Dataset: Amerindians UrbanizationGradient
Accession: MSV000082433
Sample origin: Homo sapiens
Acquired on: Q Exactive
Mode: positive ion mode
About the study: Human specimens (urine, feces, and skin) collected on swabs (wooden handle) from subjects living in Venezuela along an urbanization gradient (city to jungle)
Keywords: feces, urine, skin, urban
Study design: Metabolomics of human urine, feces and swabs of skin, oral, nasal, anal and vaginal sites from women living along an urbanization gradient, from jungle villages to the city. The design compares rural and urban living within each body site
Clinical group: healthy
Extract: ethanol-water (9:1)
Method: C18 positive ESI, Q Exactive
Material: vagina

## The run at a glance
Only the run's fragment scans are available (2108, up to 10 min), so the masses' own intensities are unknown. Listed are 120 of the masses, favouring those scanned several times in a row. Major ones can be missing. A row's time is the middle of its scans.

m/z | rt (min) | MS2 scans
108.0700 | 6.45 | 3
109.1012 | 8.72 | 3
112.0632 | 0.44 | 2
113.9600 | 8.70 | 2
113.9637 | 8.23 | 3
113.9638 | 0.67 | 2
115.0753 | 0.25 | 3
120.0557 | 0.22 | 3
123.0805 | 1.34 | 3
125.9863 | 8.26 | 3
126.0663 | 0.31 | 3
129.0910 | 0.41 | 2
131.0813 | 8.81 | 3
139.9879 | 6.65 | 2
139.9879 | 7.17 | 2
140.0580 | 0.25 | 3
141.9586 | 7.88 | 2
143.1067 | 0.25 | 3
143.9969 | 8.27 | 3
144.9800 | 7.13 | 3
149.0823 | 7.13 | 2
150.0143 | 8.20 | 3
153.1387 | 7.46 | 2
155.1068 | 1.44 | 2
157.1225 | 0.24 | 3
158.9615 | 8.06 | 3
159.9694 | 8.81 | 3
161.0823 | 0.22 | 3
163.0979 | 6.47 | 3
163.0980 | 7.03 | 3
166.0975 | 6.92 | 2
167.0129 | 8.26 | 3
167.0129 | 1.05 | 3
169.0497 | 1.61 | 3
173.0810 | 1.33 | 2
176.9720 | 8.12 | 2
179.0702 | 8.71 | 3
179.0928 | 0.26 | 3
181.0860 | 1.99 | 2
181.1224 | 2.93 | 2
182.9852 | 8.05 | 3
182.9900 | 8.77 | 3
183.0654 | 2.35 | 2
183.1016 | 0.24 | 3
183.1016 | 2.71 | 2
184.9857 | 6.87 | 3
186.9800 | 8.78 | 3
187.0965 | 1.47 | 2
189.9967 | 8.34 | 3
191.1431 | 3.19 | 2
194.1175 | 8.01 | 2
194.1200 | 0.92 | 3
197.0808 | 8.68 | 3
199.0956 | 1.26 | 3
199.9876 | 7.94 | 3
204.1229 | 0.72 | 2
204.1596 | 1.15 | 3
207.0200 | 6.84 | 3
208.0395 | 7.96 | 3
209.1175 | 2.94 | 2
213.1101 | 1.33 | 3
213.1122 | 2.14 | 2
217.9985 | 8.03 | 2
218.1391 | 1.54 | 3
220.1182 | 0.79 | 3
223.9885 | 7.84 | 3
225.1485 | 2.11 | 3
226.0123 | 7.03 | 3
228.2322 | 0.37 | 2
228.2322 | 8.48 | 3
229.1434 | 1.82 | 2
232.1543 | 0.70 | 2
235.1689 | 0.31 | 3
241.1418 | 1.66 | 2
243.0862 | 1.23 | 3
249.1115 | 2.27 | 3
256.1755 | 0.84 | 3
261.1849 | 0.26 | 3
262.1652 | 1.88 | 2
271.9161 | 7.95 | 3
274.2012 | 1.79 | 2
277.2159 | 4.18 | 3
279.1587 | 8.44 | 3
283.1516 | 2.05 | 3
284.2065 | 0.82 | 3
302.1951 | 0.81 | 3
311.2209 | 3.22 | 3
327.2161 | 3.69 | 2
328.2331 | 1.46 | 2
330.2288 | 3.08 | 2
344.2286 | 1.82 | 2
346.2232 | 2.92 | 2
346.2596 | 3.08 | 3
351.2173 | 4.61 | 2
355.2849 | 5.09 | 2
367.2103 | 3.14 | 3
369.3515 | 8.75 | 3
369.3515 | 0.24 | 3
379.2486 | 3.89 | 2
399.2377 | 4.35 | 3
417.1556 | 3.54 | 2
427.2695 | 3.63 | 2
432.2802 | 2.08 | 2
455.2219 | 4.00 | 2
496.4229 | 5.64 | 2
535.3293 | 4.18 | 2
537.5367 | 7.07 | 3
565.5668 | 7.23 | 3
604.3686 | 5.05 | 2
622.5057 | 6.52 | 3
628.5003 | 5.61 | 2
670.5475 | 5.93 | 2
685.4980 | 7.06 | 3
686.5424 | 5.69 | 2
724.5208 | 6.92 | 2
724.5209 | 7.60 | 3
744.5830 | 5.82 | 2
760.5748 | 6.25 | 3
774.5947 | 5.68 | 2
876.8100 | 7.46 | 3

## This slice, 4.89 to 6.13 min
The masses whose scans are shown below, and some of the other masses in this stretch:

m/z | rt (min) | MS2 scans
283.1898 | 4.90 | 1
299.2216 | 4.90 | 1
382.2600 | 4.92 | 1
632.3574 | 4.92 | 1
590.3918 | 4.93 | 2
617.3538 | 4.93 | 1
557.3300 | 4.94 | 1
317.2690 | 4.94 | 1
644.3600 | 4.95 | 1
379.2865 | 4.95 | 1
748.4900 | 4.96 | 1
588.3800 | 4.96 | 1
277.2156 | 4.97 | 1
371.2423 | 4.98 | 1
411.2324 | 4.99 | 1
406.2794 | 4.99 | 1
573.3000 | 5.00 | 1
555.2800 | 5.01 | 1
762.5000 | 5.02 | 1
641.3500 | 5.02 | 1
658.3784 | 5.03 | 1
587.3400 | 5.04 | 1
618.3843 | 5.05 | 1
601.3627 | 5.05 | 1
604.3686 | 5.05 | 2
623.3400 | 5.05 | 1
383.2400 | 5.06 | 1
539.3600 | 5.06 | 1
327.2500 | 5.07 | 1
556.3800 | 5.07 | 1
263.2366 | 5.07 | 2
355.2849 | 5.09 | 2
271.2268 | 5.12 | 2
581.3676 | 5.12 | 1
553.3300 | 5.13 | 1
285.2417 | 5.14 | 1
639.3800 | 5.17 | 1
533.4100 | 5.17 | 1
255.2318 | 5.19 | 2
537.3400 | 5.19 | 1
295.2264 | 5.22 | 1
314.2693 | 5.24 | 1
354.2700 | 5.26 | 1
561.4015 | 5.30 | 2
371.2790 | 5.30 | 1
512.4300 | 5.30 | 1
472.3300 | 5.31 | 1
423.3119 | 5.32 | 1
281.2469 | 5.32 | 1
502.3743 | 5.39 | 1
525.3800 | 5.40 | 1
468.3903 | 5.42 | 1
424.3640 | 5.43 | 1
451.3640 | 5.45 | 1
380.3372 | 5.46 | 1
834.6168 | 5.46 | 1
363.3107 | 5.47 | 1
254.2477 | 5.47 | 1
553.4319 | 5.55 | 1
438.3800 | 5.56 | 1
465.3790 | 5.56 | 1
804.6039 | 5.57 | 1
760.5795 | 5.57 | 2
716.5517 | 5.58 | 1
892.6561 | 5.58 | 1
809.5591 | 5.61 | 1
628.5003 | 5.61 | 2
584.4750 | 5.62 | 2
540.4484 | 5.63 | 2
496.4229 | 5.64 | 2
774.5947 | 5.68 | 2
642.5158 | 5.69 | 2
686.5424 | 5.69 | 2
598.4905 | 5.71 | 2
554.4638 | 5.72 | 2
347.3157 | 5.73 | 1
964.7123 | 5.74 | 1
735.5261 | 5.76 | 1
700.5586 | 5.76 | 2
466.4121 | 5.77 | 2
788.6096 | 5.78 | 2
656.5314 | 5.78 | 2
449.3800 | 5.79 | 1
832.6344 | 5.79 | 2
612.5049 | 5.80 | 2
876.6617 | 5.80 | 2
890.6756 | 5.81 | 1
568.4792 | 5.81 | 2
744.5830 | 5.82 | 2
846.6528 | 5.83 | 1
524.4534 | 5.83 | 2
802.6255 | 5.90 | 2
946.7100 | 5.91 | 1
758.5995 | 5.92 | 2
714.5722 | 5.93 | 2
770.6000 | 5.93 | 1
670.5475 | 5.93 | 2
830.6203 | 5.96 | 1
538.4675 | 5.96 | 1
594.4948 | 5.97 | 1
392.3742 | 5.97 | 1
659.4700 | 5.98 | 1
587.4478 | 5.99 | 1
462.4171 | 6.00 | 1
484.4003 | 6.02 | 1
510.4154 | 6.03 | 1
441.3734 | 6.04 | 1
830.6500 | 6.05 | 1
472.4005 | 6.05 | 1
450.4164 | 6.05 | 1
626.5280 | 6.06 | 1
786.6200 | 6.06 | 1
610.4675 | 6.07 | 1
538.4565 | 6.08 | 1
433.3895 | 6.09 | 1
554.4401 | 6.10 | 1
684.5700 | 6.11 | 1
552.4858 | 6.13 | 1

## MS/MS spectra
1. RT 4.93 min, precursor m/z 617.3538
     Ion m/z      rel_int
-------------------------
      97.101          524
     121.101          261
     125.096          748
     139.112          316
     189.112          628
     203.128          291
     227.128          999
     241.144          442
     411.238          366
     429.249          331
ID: Tentative composition C31H53O12+.
Annotated peaks:
- 97.101 C7H13+
- 139.112 C9H15O+
- 189.112 C9H17O4+
- 203.128 C10H19O4+
- 227.128 C12H19O4+
- 241.144 C13H21O4+
- 411.238 C22H35O7+
- 429.249 C22H37O8+

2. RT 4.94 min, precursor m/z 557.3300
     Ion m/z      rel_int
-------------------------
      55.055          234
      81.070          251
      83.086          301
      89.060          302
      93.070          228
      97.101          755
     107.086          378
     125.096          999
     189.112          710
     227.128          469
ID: By mass alone: 107.086 C8H11+, 97.101 C7H13+, 93.070 C7H9+, 89.060 C4H9O2+, 83.086 C6H11+, 81.070 C6H9+, 55.055 C4H7+. Possible markers: 89.060 (polyethylene glycol unit). Formula candidates: C29H49O10+ 0.24. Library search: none.

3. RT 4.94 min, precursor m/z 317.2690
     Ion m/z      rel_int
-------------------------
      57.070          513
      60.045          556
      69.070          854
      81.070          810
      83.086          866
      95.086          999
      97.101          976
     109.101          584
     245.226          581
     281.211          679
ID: [M+H]+ of C18H36O4; probably 9,10-Dihydroxystearic acid, CCCCCCCCC(O)C(O)CCCCCCCC(=O)O or a near isomer. (p = 0.82). Class: Fatty Acyls.
Annotated peaks:
- 57.070 C4H9+
- 69.070 C5H9+
- 81.070 C6H9+
- 83.086 C6H11+
- 95.086 C7H11+
- 97.101 C7H13+
- 109.101 C8H13+
- 245.226 C18H29+

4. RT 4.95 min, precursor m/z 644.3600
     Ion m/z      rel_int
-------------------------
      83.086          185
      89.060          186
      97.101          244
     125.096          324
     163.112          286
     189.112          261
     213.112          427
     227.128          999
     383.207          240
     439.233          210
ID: By mass alone: 163.112 C11H15O+, 97.101 C7H13+, 89.060 C4H9O2+, 83.086 C6H11+. Possible markers: 89.060 (polyethylene glycol unit). No formula scored well. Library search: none.

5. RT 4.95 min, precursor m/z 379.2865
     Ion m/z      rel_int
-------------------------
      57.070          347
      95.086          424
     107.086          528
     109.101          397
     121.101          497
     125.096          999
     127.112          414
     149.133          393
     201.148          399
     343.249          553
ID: Tentative composition C23H39O4+. This scan alone may not settle the call. (p = 0.70).
Annotated peaks:
- 57.070 C4H9+
- 95.086 C7H11+
- 107.086 C8H11+
- 109.101 C8H13+
- 127.112 C8H15O+
- 149.133 C11H17+
- 201.148 C11H21O3+

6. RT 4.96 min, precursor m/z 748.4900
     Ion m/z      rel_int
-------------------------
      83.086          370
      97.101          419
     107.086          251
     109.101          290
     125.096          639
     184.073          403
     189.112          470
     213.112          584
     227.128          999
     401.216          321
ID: By mass alone: 109.101 C8H13+, 107.086 C8H11+, 97.101 C7H13+, 83.086 C6H11+. Formula candidates: C42H71NO8P+ 0.41. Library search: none.

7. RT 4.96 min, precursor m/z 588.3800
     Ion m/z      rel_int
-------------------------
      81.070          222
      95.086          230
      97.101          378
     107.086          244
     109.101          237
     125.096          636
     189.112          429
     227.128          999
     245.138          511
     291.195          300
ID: By mass alone: 109.101 C8H13+, 107.086 C8H11+, 97.101 C7H13+, 95.086 C7H11+, 81.070 C6H9+. Formula candidates: C36H50N3O4+ 0.22. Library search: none.

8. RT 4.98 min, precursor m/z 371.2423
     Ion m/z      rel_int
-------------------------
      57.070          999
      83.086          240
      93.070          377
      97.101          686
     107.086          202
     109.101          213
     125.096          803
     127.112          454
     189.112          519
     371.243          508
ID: Tentative composition C20H35O6+. (p = 0.88).
Annotated peaks:
- 57.070 C4H9+
- 83.086 C6H11+
- 93.070 C7H9+
- 97.101 C7H13+
- 107.086 C8H11+
- 109.101 C8H13+
- 127.112 C8H15O+
- 189.112 C9H17O4+
- 371.243 C20H35O6+ precursor

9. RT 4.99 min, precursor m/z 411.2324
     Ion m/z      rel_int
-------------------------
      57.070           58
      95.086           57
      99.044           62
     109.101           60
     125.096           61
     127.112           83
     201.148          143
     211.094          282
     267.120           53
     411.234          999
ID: By mass alone: 127.112 C8H15O+, 109.101 C8H13+, 99.044 C5H7O2+, 95.086 C7H11+, 57.070 C4H9+. No formula scored well. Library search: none.

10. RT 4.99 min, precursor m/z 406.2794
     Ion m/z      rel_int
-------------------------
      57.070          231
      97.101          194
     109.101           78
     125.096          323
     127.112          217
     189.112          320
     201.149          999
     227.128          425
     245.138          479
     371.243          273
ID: Tentative composition C20H40NO7+.
Annotated peaks:
- 57.070 C4H9+
- 97.101 C7H13+
- 109.101 C8H13+
- 127.112 C8H15O+
- 189.112 C9H17O4+
- 201.149 C11H21O3+
- 245.138 C12H21O5+
- 371.243 C20H35O6+

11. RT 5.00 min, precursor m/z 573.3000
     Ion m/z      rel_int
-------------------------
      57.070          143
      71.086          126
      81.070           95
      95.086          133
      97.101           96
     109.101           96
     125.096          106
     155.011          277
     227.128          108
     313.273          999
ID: By mass alone: 109.101 C8H13+, 97.101 C7H13+, 95.086 C7H11+, 81.070 C6H9+, 71.086 C5H11+, 57.070 C4H9+. No formula scored well. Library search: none.

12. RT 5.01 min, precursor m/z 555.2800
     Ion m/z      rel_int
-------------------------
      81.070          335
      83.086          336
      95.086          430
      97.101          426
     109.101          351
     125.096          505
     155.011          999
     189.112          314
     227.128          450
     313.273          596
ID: Tentative composition C29H39N4O7+. The call may need more than this one scan. (p = 0.57).
Annotated peaks:
- 81.070 C6H9+
- 83.086 C6H11+
- 95.086 C7H11+
- 97.101 C7H13+
- 109.101 C8H13+
- 189.112 C9H17O4+
- 227.128 C12H19O4+

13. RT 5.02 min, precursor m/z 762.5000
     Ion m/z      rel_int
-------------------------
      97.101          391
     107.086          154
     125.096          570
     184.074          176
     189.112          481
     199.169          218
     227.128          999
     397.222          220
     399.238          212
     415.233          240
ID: Likely formula C39H68O13 ([M+NH4]+, ion C39H72NO13+). (p = 0.74).
Annotated peaks:
- 97.101 C7H13+
- 107.086 C8H11+
- 189.112 C9H17O4+
- 199.169 C12H23O2+
- 227.128 C12H19O4+
- 397.222 C21H33O7+
- 399.238 C21H35O7+
- 415.233 C21H35O8+

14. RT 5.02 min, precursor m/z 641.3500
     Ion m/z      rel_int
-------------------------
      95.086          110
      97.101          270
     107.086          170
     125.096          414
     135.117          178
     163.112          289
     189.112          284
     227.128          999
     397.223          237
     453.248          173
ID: Tentative composition C31H54NaO12+. Another ion of the same compound would help confirm this. (p = 0.79).
Annotated peaks:
- 95.086 C7H11+
- 97.101 C7H13+
- 107.086 C8H11+
- 135.117 C10H15+
- 163.112 C11H15O+
- 189.112 C9H17O4+
- 227.128 C12H19O4+
- 397.223 C21H33O7+

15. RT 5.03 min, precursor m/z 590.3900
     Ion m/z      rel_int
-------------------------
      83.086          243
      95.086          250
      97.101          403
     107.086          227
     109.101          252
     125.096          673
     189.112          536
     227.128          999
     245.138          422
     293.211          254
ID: Formula candidates: C30H56NO10+ 0.77. Under C30H56NO10+: fragments: 293.211 C18H29O3+, 245.138 C12H21O5+, 227.128 C12H19O4+, 189.112 C9H17O4+, 109.101 C8H13+, 107.086 C8H11+, 97.101 C7H13+, 95.086 C7H11+, 83.086 C6H11+. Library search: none.

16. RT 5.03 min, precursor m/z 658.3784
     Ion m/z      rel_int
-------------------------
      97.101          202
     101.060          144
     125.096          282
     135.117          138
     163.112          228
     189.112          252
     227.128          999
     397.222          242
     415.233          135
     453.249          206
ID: By mass alone: 163.112 C11H15O+, 135.117 C10H15+, 101.060 C5H9O2+, 97.101 C7H13+. Formula candidates: C33H56NO12+ 0.45. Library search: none.

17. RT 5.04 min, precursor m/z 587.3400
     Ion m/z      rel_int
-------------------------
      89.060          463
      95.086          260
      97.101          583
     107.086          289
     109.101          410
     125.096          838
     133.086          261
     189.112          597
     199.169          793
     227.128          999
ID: Tentative composition C30H51O11+. Another ion of the same compound would help confirm this. (p = 0.74).
Annotated peaks:
- 89.060 C4H9O2+
- 95.086 C7H11+
- 97.101 C7H13+
- 107.086 C8H11+
- 109.101 C8H13+
- 189.112 C9H17O4+
- 199.169 C12H23O2+
- 227.128 C12H19O4+

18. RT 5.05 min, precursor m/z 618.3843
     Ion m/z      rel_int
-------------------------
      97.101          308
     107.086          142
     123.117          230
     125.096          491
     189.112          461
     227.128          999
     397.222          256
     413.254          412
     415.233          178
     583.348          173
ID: Tentative composition C31H56NO11+.
Annotated peaks:
- 97.101 C7H13+
- 107.086 C8H11+
- 123.117 C9H15+
- 189.112 C9H17O4+
- 227.128 C12H19O4+
- 397.222 C21H33O7+
- 413.254 C22H37O7+
- 415.233 C21H35O8+
- 583.348 C31H51O10+

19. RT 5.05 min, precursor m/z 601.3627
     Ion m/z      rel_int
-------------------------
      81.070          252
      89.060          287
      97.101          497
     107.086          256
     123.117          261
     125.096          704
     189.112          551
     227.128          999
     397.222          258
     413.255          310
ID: By mass alone: 123.117 C9H15+, 107.086 C8H11+, 97.101 C7H13+, 89.060 C4H9O2+, 81.070 C6H9+. Possible markers: 89.060 (polyethylene glycol unit). No formula scored well. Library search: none.

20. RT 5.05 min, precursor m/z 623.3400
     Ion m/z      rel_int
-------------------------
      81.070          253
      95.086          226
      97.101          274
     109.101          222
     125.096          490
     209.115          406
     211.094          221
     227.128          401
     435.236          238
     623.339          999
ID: Likely formula C31H52O11 ([M+Na]+, ion C31H52NaO11+). This scan alone may not settle the call. (p = 0.76).
Annotated peaks:
- 81.070 C6H9+
- 95.086 C7H11+
- 97.101 C7H13+
- 109.101 C8H13+
- 209.115 C10H18NaO3+
- 211.094 C9H16NaO4+
- 227.128 C12H19O4+
- 435.236 C22H36NaO7+
- 623.339 C31H52NaO11+ precursor

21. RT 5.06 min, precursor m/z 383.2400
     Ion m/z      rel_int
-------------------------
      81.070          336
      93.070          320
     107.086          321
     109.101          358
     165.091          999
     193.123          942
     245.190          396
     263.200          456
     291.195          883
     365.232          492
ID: By mass alone: 109.101 C8H13+, 107.086 C8H11+, 93.070 C7H9+, 81.070 C6H9+. Formula candidates: C19H36NaO6+ 0.26. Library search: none.

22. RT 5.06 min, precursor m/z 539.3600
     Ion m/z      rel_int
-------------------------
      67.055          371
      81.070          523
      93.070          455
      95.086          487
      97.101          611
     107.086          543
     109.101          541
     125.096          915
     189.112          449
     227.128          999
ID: Tentative composition C30H51O8+. (p = 0.88).
Annotated peaks:
- 67.055 C5H7+
- 81.070 C6H9+
- 93.070 C7H9+
- 95.086 C7H11+
- 97.101 C7H13+
- 107.086 C8H11+
- 109.101 C8H13+
- 189.112 C9H17O4+
- 227.128 C12H19O4+

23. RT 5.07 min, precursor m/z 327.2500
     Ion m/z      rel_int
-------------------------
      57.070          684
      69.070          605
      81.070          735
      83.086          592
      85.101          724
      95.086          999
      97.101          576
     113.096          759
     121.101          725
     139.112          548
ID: By mass alone: 113.096 C7H13O+, 97.101 C7H13+, 95.086 C7H11+, 85.101 C6H13+, 83.086 C6H11+, 81.070 C6H9+, 69.070 C5H9+, 57.070 C4H9+. No formula scored well. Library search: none.

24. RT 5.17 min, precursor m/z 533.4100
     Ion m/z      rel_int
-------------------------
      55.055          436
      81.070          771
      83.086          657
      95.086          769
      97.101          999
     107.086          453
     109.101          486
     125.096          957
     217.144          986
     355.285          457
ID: By mass alone: 109.101 C8H13+, 107.086 C8H11+, 97.101 C7H13+, 95.086 C7H11+, 83.086 C6H11+, 81.070 C6H9+, 55.055 C4H7+. No formula scored well. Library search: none.

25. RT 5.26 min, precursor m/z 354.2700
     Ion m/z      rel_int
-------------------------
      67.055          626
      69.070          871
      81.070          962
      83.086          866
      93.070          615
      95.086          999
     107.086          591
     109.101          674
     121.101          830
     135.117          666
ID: Tentative composition C21H37O4+. The selected precursor is its M+1 isotope peak. (p = 0.66)

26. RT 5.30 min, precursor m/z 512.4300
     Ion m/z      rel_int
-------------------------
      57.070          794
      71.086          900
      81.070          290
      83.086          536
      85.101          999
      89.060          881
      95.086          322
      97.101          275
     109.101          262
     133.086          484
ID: By mass alone: 109.101 C8H13+, 97.101 C7H13+, 95.086 C7H11+, 89.060 C4H9O2+, 85.101 C6H13+, 83.086 C6H11+, 81.070 C6H9+, 71.086 C5H11+, 57.070 C4H9+. Possible markers: 89.060 (polyethylene glycol unit). No formula scored well. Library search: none.

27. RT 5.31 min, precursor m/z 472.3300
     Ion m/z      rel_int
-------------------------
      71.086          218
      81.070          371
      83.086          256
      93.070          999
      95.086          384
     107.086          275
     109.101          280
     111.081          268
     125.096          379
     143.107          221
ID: By mass alone: 143.107 C8H15O2+, 111.081 C7H11O+, 109.101 C8H13+, 107.086 C8H11+, 95.086 C7H11+, 93.070 C7H9+, 83.086 C6H11+, 81.070 C6H9+, 71.086 C5H11+. No formula scored well. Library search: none.

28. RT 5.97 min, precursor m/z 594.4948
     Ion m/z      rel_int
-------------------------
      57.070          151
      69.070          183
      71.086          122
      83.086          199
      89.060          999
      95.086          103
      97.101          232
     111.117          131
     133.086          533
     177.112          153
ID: Tentatively CCCCCCCCC=CCCCCCCCCOCCOCCOCCOCCOCCOCCOCCO or a related isomer (C32H64O8, [M+NH4]+). (p = 0.60). Class: Organooxygen compounds.
Annotated peaks:
- 57.070 C4H9+
- 69.070 C5H9+
- 71.086 C5H11+
- 83.086 C6H11+
- 95.086 C7H11+
- 97.101 C7H13+
- 111.117 C8H15+

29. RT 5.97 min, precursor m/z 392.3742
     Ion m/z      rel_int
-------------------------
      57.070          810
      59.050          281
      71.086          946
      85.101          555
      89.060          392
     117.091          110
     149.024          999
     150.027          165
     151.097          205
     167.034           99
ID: The ion is C22H50NO4+. (p = 0.97).
Annotated peaks:
- 57.070 C4H9+
- 59.050 C3H7O+
- 71.086 C5H11+
- 85.101 C6H13+
- 117.091 C6H13O2+
- 151.097 C6H15O4+

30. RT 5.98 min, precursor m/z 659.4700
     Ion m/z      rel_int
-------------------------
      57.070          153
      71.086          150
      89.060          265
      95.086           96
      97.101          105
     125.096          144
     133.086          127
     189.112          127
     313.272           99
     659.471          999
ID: By mass alone: 97.101 C7H13+, 95.086 C7H11+, 89.060 C4H9O2+, 71.086 C5H11+, 57.070 C4H9+. Possible markers: 89.060 (polyethylene glycol unit). Formula candidates: C36H67O10+ 0.13. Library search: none.

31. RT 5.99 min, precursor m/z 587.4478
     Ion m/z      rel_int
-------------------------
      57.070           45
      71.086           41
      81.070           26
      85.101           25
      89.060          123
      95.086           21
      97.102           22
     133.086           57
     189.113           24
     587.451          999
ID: Tentative composition C31H64NaO8+. Another ion of the same compound would help confirm this. (p = 0.53).
Annotated peaks:
- 57.070 C4H9+
- 71.086 C5H11+
- 81.070 C6H9+
- 85.101 C6H13+
- 95.086 C7H11+
- 97.102 C7H13+
- 189.113 C9H17O4+
- 587.451 C31H64NaO8+ precursor

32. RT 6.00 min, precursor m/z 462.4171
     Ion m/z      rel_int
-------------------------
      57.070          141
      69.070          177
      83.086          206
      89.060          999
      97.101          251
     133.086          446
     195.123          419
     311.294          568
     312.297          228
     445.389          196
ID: Tentatively 2-[2-[2-(2-octadec-9-enoxyethoxy)ethoxy]ethoxy]ethanol, CCCCCCCCC=CCCCCCCCCOCCOCCOCCOCCO or a related isomer (C26H52O5, [M+NH4]+). (p = 0.66). Class: Organooxygen compounds.
Annotated peaks:
- 57.070 C4H9+
- 69.070 C5H9+
- 83.086 C6H11+
- 97.101 C7H13+
- 195.123 C8H19O5+
- 445.389 C26H53O5+

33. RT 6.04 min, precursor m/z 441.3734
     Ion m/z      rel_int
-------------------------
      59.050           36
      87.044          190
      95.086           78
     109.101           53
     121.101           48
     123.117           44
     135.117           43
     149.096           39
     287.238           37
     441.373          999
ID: Likely formula C30H48O2 ([M+H]+, ion C30H49O2+). (p = 0.95). Class: Prenol lipids.
Annotated peaks:
- 59.050 C3H7O+
- 87.044 C4H7O2+
- 95.086 C7H11+
- 109.101 C8H13+
- 123.117 C9H15+
- 135.117 C10H15+
- 149.096 C10H13O+
- 287.238 C20H31O+
- 441.373 C30H49O2+ precursor
Possible structures for C30H48O2 [M+H]+ (probability):
- 11-oxo-beta-amyrin, CC1(C)CCC2(C)CCC3(C)C(=CC(=O)C4C5(C)CCC(O)C(C)(C)C5CCC43C)C2C1: 28%
- 11-oxo-alpha-amyrin, CC1CCC2(C)CCC3(C)C(=CC(=O)C4C5(C)CCC(O)C(C)(C)C5CCC43C)C2C1C: 17%
- not listed: 55%

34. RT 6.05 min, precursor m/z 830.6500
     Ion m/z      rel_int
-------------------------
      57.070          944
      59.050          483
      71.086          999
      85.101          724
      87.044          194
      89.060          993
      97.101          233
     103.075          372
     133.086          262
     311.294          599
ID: By mass alone: 103.075 C5H11O2+, 97.101 C7H13+, 89.060 C4H9O2+, 87.044 C4H7O2+, 85.101 C6H13+, 71.086 C5H11+, 59.050 C3H7O+, 57.070 C4H9+. Possible markers: 89.060 (polyethylene glycol unit). No formula scored well. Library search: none.

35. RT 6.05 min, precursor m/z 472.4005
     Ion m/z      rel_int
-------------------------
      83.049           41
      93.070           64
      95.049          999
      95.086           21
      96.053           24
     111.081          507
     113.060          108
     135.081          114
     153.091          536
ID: Likely formula C27H50O5 ([M+NH4]+, ion C27H54NO5+). This scan alone may not settle the call. (p = 0.71).
Annotated peaks:
- 83.049 C5H7O+
- 93.070 C7H9+
- 95.049 C6H7O+
- 111.081 C7H11O+
- 113.060 C6H9O2+
- 135.081 C9H11O+
- 153.091 C9H13O2+

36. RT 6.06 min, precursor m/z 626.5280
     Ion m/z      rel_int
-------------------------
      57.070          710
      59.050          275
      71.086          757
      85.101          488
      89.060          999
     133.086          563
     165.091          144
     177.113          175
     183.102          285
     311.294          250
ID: By mass alone: 89.060 C4H9O2+, 85.101 C6H13+, 71.086 C5H11+, 59.050 C3H7O+, 57.070 C4H9+. Possible markers: 89.060 (polyethylene glycol unit). No formula scored well. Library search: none.

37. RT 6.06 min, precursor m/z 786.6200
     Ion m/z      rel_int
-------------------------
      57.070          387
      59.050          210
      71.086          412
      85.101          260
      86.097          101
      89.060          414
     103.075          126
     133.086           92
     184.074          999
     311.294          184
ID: By mass alone: 103.075 C5H11O2+, 89.060 C4H9O2+, 86.097 C5H12N+, 85.101 C6H13+, 71.086 C5H11+, 59.050 C3H7O+, 57.070 C4H9+. Possible markers: 89.060 (polyethylene glycol unit). No formula scored well. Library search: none.

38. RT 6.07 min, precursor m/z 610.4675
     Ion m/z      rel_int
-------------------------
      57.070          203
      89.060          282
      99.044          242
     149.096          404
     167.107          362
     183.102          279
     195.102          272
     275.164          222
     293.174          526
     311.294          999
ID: Tentative composition C35H64NO7+. This scan alone may not settle the call. (p = 0.73).
Annotated peaks:
- 57.070 C4H9+
- 99.044 C5H7O2+
- 149.096 C10H13O+
- 167.107 C10H15O2+
- 183.102 C10H15O3+
- 195.102 C11H15O3+
- 275.164 C17H23O3+
- 293.174 C17H25O4+
- 311.294 C20H39O2+
Possible structures for C35H60O7 [M+NH4]+ (probability):
- CCCCCCCCCCCCC(O)C1CCC(C(O)CCCCC(=O)CC2CCCC(CC3=CC(C)OC3=O)O2)O1: 12%
- not listed: 88%

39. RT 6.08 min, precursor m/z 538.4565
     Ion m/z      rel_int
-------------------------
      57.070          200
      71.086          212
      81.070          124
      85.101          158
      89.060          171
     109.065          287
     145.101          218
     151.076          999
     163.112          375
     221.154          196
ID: By mass alone: 163.112 C11H15O+, 145.101 C11H13+, 109.065 C7H9O+, 89.060 C4H9O2+, 85.101 C6H13+, 81.070 C6H9+, 71.086 C5H11+, 57.070 C4H9+. Possible markers: 89.060 (polyethylene glycol unit). Formula candidates: C31H60N3O4+ 0.09. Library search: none.

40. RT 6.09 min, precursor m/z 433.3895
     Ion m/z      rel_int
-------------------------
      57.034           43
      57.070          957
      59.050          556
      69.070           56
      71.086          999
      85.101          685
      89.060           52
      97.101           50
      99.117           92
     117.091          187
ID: Likely formula C25H52O5 ([M+H]+, ion C25H53O5+). (p = 0.87). Class: Organooxygen compounds.
Annotated peaks:
- 57.034 C3H5O+
- 57.070 C4H9+
- 59.050 C3H7O+
- 69.070 C5H9+
- 71.086 C5H11+
- 85.101 C6H13+
- 97.101 C7H13+
- 99.117 C7H15+
- 117.091 C6H13O2+
Possible structures for C25H52O5 [M+H]+ (probability):
- CCCCCCCCCCCCCOCC(C)OCC(C)OCC(C)OCC(C)O (in silico): 16%
- not listed: 84%

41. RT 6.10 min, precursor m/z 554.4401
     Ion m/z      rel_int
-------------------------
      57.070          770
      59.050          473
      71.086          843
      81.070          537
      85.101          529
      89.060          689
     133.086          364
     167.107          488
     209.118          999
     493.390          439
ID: By mass alone: 89.060 C4H9O2+, 85.101 C6H13+, 81.070 C6H9+, 71.086 C5H11+, 59.050 C3H7O+, 57.070 C4H9+. Possible markers: 89.060 (polyethylene glycol unit). No formula scored well. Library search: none.

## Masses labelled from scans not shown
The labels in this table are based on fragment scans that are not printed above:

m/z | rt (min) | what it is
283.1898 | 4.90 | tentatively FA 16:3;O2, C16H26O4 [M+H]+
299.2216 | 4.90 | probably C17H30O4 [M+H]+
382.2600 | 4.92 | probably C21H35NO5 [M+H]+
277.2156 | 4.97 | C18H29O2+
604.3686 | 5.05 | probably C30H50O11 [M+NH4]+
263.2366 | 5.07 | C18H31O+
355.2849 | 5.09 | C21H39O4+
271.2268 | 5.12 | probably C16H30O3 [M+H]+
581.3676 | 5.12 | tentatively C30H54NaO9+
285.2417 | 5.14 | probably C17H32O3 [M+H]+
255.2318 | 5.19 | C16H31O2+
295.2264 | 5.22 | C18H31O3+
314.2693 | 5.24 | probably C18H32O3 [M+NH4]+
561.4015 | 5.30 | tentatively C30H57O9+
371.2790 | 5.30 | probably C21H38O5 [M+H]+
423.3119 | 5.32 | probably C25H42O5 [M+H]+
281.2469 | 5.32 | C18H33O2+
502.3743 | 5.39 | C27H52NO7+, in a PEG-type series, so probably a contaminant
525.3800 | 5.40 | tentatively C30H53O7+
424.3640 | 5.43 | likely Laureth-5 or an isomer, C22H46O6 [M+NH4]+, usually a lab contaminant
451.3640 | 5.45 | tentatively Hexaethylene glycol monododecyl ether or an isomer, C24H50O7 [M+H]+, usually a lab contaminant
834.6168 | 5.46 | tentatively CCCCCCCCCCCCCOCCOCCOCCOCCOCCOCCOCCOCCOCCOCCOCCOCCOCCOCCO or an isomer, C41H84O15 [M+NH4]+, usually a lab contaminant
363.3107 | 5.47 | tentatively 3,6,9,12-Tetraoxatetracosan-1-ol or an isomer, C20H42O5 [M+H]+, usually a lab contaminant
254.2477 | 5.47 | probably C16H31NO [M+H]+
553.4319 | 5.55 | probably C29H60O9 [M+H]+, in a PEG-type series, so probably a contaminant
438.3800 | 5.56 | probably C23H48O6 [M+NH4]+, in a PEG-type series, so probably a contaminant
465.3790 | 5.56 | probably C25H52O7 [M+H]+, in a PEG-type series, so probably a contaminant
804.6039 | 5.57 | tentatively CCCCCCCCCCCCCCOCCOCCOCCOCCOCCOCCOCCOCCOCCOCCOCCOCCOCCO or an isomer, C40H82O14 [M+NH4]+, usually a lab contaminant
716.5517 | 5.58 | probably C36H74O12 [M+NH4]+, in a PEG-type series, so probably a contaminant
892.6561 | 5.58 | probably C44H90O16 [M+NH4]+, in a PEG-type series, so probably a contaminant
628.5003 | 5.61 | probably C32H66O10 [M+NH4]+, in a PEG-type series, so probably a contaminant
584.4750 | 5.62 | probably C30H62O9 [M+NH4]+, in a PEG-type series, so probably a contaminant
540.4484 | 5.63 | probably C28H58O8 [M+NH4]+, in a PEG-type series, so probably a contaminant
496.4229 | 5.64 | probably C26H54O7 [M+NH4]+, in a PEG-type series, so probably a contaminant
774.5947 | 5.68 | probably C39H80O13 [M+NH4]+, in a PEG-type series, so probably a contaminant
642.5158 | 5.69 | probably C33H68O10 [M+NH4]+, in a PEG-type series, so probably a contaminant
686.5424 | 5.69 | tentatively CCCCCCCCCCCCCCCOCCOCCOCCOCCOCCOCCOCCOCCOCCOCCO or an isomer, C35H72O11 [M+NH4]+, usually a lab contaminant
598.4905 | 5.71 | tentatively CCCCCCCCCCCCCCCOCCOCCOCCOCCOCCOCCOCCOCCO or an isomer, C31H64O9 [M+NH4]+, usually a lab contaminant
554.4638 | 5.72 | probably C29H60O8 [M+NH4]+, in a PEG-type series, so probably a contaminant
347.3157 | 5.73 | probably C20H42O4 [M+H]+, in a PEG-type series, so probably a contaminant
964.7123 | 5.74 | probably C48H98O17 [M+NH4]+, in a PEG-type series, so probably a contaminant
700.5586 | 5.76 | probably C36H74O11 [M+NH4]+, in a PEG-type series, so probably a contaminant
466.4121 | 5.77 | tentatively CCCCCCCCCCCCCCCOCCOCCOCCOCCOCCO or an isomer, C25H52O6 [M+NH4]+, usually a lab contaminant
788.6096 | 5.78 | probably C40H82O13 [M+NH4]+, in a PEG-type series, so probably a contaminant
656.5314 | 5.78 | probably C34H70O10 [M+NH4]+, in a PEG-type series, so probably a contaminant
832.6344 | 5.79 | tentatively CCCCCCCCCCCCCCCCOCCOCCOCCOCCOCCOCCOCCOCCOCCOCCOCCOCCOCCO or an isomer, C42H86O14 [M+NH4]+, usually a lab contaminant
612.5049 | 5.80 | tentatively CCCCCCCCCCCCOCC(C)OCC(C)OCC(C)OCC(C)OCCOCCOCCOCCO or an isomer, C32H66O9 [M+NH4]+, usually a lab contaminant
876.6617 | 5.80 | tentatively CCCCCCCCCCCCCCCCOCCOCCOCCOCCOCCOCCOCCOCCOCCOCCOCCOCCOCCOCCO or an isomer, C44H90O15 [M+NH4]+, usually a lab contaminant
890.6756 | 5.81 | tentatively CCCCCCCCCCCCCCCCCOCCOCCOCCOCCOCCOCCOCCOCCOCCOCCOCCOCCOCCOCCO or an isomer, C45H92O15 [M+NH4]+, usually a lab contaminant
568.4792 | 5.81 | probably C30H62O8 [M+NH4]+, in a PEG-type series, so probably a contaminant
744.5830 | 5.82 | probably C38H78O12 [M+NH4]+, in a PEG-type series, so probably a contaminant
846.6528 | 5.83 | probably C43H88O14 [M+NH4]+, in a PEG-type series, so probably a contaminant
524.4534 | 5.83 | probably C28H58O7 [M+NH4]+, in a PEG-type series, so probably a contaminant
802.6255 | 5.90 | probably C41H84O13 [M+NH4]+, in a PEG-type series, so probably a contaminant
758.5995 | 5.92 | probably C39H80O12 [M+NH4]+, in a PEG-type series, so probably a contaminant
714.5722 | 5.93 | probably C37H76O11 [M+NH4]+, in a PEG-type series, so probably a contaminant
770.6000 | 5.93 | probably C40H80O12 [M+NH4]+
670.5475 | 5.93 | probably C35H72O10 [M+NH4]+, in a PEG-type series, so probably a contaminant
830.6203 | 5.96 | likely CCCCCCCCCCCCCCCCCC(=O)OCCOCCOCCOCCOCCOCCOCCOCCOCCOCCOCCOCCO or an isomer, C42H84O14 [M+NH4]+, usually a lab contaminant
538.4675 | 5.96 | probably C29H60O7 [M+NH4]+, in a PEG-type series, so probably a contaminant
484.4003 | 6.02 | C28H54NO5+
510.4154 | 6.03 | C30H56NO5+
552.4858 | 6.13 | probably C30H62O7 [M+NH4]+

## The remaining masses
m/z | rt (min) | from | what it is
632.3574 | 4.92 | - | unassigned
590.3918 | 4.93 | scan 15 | unassigned
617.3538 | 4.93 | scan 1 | tentatively C31H53O12+
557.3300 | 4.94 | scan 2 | unassigned
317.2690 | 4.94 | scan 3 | likely 9,10-Dihydroxystearic acid or an isomer, C18H36O4 [M+H]+
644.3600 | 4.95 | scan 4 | unassigned
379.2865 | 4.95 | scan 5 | tentatively C23H39O4+
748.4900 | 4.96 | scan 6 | unassigned
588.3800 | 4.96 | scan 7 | unassigned
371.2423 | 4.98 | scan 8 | tentatively C20H35O6+
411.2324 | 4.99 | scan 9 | unassigned
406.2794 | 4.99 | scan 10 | tentatively C20H40NO7+
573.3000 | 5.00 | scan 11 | unassigned
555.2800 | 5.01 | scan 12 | tentatively C29H39N4O7+
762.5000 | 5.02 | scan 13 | probably C39H68O13 [M+NH4]+
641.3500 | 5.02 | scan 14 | tentatively C31H54NaO12+
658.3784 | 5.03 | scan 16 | unassigned
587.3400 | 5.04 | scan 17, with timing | probably [M+H]+ of the molecule that gives 604.3686 (C30H50O11)
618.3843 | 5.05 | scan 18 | tentatively C31H56NO11+
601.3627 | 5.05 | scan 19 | unassigned
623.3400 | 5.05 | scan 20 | probably C31H52O11 [M+Na]+
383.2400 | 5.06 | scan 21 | unassigned
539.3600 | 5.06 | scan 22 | tentatively C30H51O8+
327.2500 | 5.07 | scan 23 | unassigned
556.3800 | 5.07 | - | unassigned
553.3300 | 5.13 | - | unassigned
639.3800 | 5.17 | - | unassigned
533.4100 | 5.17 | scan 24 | unassigned
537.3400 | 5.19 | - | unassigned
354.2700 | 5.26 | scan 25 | perhaps an isotope peak of C21H37O4+
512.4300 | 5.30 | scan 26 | unassigned
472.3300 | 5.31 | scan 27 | unassigned
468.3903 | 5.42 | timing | probably [M+NH4]+ of the molecule that gives 451.3640 (tentatively Hexaethylene glycol monododecyl ether or an isomer), usually a lab contaminant
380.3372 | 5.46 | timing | probably [M+NH4]+ of the molecule that gives 363.3107 (tentatively 3,6,9,12-Tetraoxatetracosan-1-ol or an isomer), usually a lab contaminant
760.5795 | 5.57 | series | likely an ethoxylated polymer, one of a series with steps of C2H4O
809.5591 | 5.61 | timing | probably [M+Na]+ of the molecule that gives 804.6039 (C40H82O14), usually a lab contaminant
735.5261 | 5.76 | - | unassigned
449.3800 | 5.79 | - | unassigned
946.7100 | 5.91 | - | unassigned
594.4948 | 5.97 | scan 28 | tentatively CCCCCCCCC=CCCCCCCCCOCCOCCOCCOCCOCCOCCOCCO or an isomer, C32H64O8 [M+NH4]+, usually a lab contaminant
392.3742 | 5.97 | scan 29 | C22H50NO4+
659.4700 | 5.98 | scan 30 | unassigned
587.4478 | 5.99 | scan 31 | tentatively C31H64NaO8+
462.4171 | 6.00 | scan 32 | tentatively 2-[2-[2-(2-octadec-9-enoxyethoxy)ethoxy]ethoxy]ethanol or an isomer, C26H52O5 [M+NH4]+, usually a lab contaminant
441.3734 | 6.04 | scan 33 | probably C30H48O2 [M+H]+
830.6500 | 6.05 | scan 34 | unassigned
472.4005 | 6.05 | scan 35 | probably C27H50O5 [M+NH4]+
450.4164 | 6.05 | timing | probably [M+NH4]+ of the molecule that gives 433.3895 (C25H52O5)
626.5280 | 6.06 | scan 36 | unassigned
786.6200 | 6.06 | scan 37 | unassigned
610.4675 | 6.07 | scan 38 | tentatively C35H64NO7+
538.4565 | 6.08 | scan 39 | unassigned
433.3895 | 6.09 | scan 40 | probably C25H52O5 [M+H]+
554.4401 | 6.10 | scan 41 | unassigned
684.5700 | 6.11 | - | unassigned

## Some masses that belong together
- At 5.05 min, 2 masses probably come from one molecule, C30H50O11: 604.3686 [M+NH4]+ and 587.3400 [M+H]+.
- At 5.45 min, 2 masses probably come from one molecule, tentatively Hexaethylene glycol monododecyl ether or an isomer (C24H50O7), usually a lab contaminant: 451.3640 [M+H]+ and 468.3903 [M+NH4]+.
- At 5.47 min, 2 masses probably come from one molecule, tentatively 3,6,9,12-Tetraoxatetracosan-1-ol or an isomer (C20H42O5), usually a lab contaminant: 363.3107 [M+H]+ and 380.3372 [M+NH4]+.
- At 5.57 min, 2 masses probably come from one molecule, tentatively CCCCCCCCCCCCCCOCCOCCOCCOCCOCCOCCOCCOCCOCCOCCOCCOCCOCCO or an isomer (C40H82O14), usually a lab contaminant: 804.6039 [M+NH4]+ and 809.5591 [M+Na]+.
- At 6.09 min, 2 masses probably come from one molecule, C25H52O5: 433.3895 [M+H]+ and 450.4164 [M+NH4]+.